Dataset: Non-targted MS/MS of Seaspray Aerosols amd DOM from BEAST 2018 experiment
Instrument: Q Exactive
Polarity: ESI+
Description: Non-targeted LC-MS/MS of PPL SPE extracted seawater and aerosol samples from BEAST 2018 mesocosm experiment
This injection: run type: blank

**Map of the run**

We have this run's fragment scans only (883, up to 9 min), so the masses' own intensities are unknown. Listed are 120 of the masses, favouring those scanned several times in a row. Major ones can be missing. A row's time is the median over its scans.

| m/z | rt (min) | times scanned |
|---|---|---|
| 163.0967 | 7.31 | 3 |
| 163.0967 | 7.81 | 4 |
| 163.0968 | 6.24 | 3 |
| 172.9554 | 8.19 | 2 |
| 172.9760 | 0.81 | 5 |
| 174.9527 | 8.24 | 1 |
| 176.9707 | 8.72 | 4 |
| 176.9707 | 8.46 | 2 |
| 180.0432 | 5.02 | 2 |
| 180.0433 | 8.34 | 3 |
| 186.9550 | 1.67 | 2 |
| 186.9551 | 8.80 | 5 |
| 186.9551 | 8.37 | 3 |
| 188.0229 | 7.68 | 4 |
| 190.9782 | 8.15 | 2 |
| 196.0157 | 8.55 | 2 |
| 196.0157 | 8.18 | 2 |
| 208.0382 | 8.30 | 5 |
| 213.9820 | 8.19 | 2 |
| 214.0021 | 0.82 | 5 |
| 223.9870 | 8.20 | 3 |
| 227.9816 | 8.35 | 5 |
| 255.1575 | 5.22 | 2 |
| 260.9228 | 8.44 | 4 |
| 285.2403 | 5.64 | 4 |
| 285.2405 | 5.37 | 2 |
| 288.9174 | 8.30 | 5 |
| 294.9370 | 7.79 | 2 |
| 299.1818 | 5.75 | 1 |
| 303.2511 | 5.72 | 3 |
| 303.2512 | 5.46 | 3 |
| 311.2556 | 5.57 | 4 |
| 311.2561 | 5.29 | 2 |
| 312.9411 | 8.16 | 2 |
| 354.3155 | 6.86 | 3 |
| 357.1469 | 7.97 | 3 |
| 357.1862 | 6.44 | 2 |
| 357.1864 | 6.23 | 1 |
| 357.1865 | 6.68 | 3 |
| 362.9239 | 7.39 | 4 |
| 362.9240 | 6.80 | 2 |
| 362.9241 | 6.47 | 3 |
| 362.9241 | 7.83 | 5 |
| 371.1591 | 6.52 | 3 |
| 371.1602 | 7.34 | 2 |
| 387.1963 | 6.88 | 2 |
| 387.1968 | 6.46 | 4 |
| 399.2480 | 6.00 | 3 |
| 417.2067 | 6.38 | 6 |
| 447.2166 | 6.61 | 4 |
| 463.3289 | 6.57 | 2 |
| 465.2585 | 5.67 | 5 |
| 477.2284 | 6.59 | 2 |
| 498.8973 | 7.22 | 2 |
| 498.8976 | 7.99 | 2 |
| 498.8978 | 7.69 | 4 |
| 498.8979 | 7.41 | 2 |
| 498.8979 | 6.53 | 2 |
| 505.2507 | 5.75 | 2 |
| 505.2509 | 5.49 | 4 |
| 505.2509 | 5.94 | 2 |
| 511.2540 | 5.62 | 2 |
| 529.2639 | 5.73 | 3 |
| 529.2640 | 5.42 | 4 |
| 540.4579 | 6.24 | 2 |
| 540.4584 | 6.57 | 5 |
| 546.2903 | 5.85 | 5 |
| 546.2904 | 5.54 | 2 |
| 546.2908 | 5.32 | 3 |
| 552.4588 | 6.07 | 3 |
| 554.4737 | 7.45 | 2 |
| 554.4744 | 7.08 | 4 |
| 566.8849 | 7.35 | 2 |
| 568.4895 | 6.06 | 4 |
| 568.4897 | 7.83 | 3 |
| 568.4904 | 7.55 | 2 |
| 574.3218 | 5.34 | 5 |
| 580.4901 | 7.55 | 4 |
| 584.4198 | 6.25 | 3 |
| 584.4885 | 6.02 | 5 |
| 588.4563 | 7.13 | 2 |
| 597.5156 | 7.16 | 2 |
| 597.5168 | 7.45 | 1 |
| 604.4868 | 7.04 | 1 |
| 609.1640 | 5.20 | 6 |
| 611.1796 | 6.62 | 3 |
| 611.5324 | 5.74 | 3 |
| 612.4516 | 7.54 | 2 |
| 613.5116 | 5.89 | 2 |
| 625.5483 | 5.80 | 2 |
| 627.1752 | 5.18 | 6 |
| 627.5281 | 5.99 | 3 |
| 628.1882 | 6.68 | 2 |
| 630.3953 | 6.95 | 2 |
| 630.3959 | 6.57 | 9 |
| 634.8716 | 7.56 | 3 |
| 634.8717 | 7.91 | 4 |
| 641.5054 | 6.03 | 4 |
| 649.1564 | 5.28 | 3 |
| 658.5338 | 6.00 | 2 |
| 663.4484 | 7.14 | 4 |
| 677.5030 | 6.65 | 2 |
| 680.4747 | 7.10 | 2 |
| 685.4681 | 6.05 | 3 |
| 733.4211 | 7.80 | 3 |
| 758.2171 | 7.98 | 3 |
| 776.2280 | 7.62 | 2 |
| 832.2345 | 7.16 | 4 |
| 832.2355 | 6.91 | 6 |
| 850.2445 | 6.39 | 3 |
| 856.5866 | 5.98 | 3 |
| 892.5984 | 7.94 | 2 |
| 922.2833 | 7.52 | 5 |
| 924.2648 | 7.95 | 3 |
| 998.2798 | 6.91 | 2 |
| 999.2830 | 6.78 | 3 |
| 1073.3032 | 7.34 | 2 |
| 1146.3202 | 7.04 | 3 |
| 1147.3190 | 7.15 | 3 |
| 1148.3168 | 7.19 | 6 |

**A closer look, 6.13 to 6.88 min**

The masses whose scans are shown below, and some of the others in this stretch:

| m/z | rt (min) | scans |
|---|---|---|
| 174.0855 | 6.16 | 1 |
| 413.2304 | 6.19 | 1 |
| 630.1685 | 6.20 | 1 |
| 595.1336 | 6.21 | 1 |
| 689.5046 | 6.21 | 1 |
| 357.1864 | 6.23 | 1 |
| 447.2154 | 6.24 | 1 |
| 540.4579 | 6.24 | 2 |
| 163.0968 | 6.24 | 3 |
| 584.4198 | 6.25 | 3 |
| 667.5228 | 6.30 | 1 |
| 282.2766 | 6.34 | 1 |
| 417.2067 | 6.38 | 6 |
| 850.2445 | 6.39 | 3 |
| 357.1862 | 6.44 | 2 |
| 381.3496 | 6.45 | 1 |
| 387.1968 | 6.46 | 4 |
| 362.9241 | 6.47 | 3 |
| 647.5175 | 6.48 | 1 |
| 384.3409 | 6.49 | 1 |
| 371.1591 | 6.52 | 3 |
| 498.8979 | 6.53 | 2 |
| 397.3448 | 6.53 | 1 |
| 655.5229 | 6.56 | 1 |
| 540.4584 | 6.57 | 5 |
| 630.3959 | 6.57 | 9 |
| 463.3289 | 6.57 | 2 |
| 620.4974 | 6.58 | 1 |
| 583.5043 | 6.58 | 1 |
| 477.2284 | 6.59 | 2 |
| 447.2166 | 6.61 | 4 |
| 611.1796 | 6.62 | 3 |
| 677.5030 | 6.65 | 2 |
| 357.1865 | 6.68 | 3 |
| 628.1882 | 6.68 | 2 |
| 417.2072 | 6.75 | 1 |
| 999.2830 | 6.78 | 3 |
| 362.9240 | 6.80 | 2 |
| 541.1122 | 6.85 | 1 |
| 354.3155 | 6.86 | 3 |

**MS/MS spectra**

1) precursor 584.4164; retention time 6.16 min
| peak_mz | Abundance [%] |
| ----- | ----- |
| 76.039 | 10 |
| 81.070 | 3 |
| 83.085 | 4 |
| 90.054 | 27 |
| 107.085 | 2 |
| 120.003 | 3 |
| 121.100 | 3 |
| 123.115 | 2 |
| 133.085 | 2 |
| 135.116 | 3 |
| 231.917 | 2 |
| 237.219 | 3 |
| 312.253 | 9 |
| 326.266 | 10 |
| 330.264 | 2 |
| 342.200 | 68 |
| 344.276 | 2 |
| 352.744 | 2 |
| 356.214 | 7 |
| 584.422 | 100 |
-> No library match. Formula: undetermined.

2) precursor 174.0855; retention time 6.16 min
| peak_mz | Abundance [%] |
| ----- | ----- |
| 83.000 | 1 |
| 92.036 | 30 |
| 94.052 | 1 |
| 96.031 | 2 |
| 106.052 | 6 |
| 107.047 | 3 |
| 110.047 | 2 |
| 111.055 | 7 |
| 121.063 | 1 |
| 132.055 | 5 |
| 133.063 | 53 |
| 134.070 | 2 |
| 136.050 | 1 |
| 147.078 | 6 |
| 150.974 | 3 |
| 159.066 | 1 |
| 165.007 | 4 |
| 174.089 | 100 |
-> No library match. Formula: undetermined.

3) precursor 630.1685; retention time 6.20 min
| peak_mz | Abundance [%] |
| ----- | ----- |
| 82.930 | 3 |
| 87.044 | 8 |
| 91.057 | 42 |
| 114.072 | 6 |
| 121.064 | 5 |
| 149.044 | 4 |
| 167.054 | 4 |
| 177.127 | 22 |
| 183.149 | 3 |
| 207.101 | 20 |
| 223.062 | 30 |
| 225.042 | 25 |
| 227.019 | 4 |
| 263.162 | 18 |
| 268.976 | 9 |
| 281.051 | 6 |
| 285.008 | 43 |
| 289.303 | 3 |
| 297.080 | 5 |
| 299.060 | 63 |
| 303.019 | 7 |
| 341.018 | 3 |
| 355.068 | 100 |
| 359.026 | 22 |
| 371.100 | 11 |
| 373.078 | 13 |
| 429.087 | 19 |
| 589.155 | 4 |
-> Likely siloxane background ion. Confidence 0.95.

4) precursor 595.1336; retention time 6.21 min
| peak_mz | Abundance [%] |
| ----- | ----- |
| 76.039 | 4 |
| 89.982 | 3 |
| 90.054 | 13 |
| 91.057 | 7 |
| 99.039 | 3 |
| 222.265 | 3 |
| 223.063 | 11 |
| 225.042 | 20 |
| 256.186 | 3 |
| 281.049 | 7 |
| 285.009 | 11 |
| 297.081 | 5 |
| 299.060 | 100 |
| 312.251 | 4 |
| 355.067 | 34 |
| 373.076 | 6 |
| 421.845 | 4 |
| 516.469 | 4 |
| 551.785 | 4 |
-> Likely siloxane background ion. Confidence 0.95.

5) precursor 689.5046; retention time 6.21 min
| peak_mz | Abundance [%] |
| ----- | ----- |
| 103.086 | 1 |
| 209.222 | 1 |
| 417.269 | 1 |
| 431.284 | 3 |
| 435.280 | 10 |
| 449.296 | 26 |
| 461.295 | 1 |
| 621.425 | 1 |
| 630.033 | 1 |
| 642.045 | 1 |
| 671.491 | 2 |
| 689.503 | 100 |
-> Tentatively COC(=O)C(CO)NC(=O)CNC(=O)CC(CCCCCCCCCCCC(C)C)OC(=O)CCC=CCCCCCCCC(C)C or a related isomer (C38H70N2O7, [M+Na]+). Confidence 0.52. Class: Carboxylic acids and derivatives.
Chance of each structure for C38H70N2O7 [M+Na]+: COC(=O)C(CO)NC(=O)CNC(=O)CC(CCCCCCCCCCCC(C)C)OC(=O)CCC=CCCCCCCCC(C)C: 0.28; CCCCCC=CCCCCCCCC(=O)OC(CCCCCCCCC)CCCCCCCC(=O)NCC(=O)NC(CO)C(=O)O: 0.13; CC(C)CCCCCCCC=CCCC(=O)OC(CCCCCCCCCCCC(C)C)CC(=O)NCCC(=O)NC(CO)C(=O)O (in silico): 0.03; none of these: 0.56

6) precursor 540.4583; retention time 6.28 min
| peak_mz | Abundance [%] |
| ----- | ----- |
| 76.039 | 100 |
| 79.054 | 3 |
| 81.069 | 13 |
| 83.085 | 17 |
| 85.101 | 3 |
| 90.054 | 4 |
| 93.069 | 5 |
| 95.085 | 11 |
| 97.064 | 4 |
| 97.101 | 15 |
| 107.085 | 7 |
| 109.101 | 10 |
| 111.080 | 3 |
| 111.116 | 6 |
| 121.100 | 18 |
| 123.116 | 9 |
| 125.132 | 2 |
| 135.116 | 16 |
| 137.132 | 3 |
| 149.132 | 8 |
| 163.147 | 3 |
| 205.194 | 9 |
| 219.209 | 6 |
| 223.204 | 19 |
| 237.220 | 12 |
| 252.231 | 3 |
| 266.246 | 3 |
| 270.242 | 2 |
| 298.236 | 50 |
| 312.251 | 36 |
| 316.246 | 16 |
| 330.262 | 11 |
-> Tentatively CC(C)CCCCCCCCCCCC(=O)OC(CCCCCCCCCC(C)C)CC(=O)NCC(=O)O or a related isomer (C32H61NO5, [M+H]+). Confidence 0.52. Class: Carboxylic acids and derivatives.
Chance of each structure for C32H61NO5 [M+H]+: CC(C)CCCCCCCCCCCC(=O)OC(CCCCCCCCCC(C)C)CC(=O)NCC(=O)O: 0.36; 2-(8-pentadecanoyloxypentadecanoylamino)acetic acid, CCCCCCCCCCCCCCC(=O)OC(CCCCCCC)CCCCCCC(=O)NCC(=O)O: 0.06; CC(C)CCCCCCCCCCC(=O)OC(CCCCCCCCCCC(C)C)CC(=O)NCC(=O)O: 0.04; none of these: 0.54

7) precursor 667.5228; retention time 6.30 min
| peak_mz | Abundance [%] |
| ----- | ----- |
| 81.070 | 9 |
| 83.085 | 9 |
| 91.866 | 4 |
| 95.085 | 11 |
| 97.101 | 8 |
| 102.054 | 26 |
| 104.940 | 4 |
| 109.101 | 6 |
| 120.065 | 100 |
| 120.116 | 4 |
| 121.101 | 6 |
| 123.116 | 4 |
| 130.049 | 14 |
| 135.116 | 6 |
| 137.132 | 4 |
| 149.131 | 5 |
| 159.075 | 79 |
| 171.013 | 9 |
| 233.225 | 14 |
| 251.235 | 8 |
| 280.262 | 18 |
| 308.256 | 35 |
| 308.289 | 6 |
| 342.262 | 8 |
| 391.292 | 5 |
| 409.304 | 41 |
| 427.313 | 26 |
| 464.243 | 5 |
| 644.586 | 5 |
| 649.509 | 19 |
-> C38H71N2O7+; most likely C38H70N2O7 as [M+H]+. No structure assigned. Confidence 0.98. Class: Carboxylic acids and derivatives.

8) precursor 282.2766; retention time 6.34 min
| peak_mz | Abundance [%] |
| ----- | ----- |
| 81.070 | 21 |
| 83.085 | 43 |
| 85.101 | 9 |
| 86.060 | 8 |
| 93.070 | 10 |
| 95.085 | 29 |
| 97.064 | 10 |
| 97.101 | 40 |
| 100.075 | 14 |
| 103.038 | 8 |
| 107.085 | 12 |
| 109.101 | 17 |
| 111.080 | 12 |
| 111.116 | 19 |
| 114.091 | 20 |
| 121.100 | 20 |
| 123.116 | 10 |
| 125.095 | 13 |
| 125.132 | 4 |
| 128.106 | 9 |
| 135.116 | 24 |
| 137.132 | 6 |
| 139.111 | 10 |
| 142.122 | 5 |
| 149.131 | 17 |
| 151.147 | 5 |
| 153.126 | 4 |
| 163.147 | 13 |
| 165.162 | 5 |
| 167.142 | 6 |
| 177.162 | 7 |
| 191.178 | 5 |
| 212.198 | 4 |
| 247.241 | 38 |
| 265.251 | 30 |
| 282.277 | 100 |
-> Losses: H3N (ammonia) to 265.251. FA 18:1 amide, C18H35NO, [M+H]+ (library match). Class: fatty acid amide.

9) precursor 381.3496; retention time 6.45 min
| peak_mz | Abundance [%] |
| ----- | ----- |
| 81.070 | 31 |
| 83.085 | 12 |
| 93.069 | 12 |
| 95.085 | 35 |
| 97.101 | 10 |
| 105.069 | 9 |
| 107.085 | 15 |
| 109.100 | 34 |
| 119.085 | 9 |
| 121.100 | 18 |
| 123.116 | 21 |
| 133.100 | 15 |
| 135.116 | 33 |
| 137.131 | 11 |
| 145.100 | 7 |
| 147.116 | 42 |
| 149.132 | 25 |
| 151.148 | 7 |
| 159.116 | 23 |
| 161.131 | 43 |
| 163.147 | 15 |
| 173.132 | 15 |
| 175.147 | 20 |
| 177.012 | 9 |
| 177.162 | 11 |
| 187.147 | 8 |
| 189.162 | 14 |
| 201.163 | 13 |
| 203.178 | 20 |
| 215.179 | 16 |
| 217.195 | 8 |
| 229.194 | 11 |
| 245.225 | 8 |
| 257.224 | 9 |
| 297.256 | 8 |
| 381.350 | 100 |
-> Fragments: 161.131 C12H17+, 147.116 C11H15+, 95.085 C7H11+. Ion formula C28H45+; adduct and structure open. Confidence 0.98. Class: Steroids and steroid derivatives.

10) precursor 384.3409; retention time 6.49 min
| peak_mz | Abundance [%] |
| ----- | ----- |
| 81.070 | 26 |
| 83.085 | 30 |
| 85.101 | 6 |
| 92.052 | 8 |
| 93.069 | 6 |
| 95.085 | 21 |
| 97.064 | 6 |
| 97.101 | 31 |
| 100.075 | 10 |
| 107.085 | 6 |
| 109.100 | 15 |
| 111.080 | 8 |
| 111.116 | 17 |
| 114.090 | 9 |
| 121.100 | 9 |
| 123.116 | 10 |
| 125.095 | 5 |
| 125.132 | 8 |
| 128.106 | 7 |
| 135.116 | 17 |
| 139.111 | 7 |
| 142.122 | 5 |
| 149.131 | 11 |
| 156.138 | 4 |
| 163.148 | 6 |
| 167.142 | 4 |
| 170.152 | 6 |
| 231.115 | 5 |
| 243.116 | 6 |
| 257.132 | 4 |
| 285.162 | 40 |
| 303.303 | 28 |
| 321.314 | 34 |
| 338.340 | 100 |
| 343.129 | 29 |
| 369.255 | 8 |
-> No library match. Formula: undetermined.

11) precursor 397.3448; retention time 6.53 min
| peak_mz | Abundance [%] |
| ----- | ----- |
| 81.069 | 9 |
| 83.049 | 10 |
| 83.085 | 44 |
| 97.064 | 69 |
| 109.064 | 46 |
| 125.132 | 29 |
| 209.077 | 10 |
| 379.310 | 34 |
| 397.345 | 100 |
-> C28H45O+; most likely C28H44O as [M+H]+. No structure assigned. Confidence 0.96. Class: Steroids and steroid derivatives.
Chance of each structure for C28H44O [M+H]+: CC(C)C(C)C=CC(C)C1CCC2C3CCC4=CC(=O)CCC4(C)C3CCC12C: 0.45; CCC(C=CCC1CCC2C3CCC4=CC(=O)CCC4(C)C3CCC12C)C(C)C: 0.07; CC(C)=CCCC(C)(C)C1CCC2C3CCC4=CC(=O)CCC4(C)C3CCC21C: 0.04; none of these: 0.44

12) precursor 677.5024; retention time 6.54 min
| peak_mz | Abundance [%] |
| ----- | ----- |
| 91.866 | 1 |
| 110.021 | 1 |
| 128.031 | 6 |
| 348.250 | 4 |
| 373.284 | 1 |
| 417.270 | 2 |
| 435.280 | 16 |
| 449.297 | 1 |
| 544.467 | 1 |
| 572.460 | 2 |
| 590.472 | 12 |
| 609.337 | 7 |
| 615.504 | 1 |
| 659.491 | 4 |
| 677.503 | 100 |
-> Assigned ions: 659.491 C37H68N2NaO6+, 435.280 C22H40N2NaO5+, 417.270 C22H38N2NaO4+, 128.031 C3H7NNaO3+. C37H70N2NaO7+; most likely C37H70N2O7 as [M+Na]+. No structure assigned. Confidence 0.95. Class: Carboxylic acids and derivatives.
Chance of each structure for C37H70N2O7 [M+Na]+: CC(C)CCCCCCCCCCCC(=O)OC(CCCCCCCCCCCC(C)C)CC(=O)NCC(=O)NC(CO)C(=O)O: 0.48; NAGlySer 15:0/17:0, CCCCCCCCCCCCCCC(=O)OC(CCCCCCCC)CCCCCCCC(=O)NCC(=O)NC(CO)C(=O)O: 0.07; CCCC(C)CCCCCCCCCC(CC(=O)NCC(=O)NC(CO)C(=O)O)OC(=O)CCCCCCCCCCCC(C)C: 0.05; none of these: 0.40

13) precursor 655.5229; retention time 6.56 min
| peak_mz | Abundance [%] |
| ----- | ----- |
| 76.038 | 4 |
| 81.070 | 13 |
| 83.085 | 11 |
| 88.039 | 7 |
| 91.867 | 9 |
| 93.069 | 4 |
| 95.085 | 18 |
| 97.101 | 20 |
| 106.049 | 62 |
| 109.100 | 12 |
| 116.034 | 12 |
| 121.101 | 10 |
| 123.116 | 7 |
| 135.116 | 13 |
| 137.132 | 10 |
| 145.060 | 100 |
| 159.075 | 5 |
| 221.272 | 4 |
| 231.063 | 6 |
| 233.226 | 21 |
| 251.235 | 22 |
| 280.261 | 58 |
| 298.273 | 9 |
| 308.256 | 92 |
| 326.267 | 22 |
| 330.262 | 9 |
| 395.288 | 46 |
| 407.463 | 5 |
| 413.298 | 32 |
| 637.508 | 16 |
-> C37H71N2O7+; most likely C37H70N2O7 as [M+H]+. No structure assigned. Confidence 0.98.

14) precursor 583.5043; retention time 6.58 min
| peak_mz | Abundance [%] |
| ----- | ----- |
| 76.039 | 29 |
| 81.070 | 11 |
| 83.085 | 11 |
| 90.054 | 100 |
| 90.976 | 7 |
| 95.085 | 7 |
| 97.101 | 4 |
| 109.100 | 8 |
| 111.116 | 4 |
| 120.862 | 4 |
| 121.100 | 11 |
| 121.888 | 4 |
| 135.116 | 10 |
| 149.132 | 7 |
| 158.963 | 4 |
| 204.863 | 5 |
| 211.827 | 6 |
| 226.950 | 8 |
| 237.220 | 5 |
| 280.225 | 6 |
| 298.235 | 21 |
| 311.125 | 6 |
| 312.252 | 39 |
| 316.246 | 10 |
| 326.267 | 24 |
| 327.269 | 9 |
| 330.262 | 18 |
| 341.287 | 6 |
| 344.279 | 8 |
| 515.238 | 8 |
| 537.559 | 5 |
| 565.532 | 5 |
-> C34H67N2O5+; most likely C34H63NO5 as [M+NH4]+. No structure assigned. Confidence 0.81. Class: Carboxylic acids and derivatives.
Chance of each structure for C34H63NO5 [M+NH4]+: 2-[8-[(Z)-hexadec-9-enoyl]oxyhexadecanoylamino]acetic acid, CCCCCCC=CCCCCCCCC(=O)OC(CCCCCCCC)CCCCCCC(=O)NCC(=O)O: 0.10; CC(C)CCCCCCCC=CCCC(=O)OC(CCCCCCCCCCCC(C)C)CC(=O)NCC(=O)O: 0.07; none of these: 0.83

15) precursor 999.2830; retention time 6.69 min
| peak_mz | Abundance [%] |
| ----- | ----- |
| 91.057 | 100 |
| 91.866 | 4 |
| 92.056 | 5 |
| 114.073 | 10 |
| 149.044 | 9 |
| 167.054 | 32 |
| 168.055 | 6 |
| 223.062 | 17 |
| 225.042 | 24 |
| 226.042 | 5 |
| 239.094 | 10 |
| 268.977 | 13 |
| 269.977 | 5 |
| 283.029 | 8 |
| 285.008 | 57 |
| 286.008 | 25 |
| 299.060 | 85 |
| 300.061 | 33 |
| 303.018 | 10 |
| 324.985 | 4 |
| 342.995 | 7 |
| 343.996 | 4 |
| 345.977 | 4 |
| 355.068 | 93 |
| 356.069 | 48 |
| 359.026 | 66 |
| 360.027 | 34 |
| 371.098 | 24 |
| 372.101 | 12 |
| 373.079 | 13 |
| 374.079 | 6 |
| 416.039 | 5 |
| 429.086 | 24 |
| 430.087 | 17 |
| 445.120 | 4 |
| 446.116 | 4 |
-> Likely siloxane background ion. Confidence 0.95.

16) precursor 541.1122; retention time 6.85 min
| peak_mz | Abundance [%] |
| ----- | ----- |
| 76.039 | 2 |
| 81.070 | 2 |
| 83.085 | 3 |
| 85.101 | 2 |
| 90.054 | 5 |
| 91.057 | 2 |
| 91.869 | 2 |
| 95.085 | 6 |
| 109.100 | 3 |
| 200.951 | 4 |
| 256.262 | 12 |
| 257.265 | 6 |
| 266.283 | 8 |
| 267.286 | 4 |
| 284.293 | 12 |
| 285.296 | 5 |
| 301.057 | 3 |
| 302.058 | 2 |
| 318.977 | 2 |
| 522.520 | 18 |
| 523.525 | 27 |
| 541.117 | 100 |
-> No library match. Formula: undetermined.

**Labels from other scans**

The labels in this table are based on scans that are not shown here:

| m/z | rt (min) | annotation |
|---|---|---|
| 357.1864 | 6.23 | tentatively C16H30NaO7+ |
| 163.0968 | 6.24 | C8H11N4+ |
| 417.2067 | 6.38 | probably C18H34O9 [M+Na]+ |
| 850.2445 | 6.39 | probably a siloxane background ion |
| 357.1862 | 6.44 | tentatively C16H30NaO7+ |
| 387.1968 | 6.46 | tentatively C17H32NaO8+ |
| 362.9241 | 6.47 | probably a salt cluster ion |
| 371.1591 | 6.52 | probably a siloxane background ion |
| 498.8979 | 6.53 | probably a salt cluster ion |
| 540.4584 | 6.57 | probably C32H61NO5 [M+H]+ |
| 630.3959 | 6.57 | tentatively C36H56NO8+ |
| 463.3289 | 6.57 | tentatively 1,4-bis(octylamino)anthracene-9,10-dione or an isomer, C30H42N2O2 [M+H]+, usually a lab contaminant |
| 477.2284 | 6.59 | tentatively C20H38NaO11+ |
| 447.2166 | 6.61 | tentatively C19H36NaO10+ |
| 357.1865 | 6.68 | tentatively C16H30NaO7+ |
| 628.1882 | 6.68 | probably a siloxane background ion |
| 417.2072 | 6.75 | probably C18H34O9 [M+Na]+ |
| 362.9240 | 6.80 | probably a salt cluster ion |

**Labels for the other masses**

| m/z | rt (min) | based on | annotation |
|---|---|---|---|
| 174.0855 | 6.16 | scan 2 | unlabelled |
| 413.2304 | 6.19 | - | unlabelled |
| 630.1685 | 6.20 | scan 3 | probably a siloxane background ion |
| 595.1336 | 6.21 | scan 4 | probably a siloxane background ion |
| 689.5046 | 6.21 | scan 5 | tentatively COC(=O)C(CO)NC(=O)CNC(=O)CC(CCCCCCCCCCCC(C)C)OC(=O)CCC=CCCCCCCCC(C)C or an isomer, C38H70N2O7 [M+Na]+ |
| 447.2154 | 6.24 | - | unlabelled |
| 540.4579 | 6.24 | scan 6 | tentatively CC(C)CCCCCCCCCCCC(=O)OC(CCCCCCCCCC(C)C)CC(=O)NCC(=O)O or an isomer, C32H61NO5 [M+H]+ |
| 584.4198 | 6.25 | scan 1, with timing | probably [M+2Na-H]+ of the molecule that gives 540.4579 (C32H61NO5) |
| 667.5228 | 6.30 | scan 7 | probably C38H70N2O7 [M+H]+ |
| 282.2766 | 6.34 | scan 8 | putatively FA 18:1 amide, C18H35NO [M+H]+, usually a lab contaminant |
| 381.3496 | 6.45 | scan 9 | C28H45+ |
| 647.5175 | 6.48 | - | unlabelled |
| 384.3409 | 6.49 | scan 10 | unlabelled |
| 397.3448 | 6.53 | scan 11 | probably C28H44O [M+H]+ |
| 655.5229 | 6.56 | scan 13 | probably C37H70N2O7 [M+H]+ |
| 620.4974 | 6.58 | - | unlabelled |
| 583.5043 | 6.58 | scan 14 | probably C34H63NO5 [M+NH4]+ |
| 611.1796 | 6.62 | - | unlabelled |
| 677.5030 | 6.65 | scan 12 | probably C37H70N2O7 [M+Na]+ |
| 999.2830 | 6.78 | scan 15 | probably a siloxane background ion |
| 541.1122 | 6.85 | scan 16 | unlabelled |
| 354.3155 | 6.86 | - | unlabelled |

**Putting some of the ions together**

- At 6.24 min, 2 masses probably come from one molecule, tentatively CC(C)CCCCCCCCCCCC(=O)OC(CCCCCCCCCC(C)C)CC(=O)NCC(=O)O or an isomer (C32H61NO5): 540.4579 [M+H]+ and 584.4198 [M+2Na-H]+.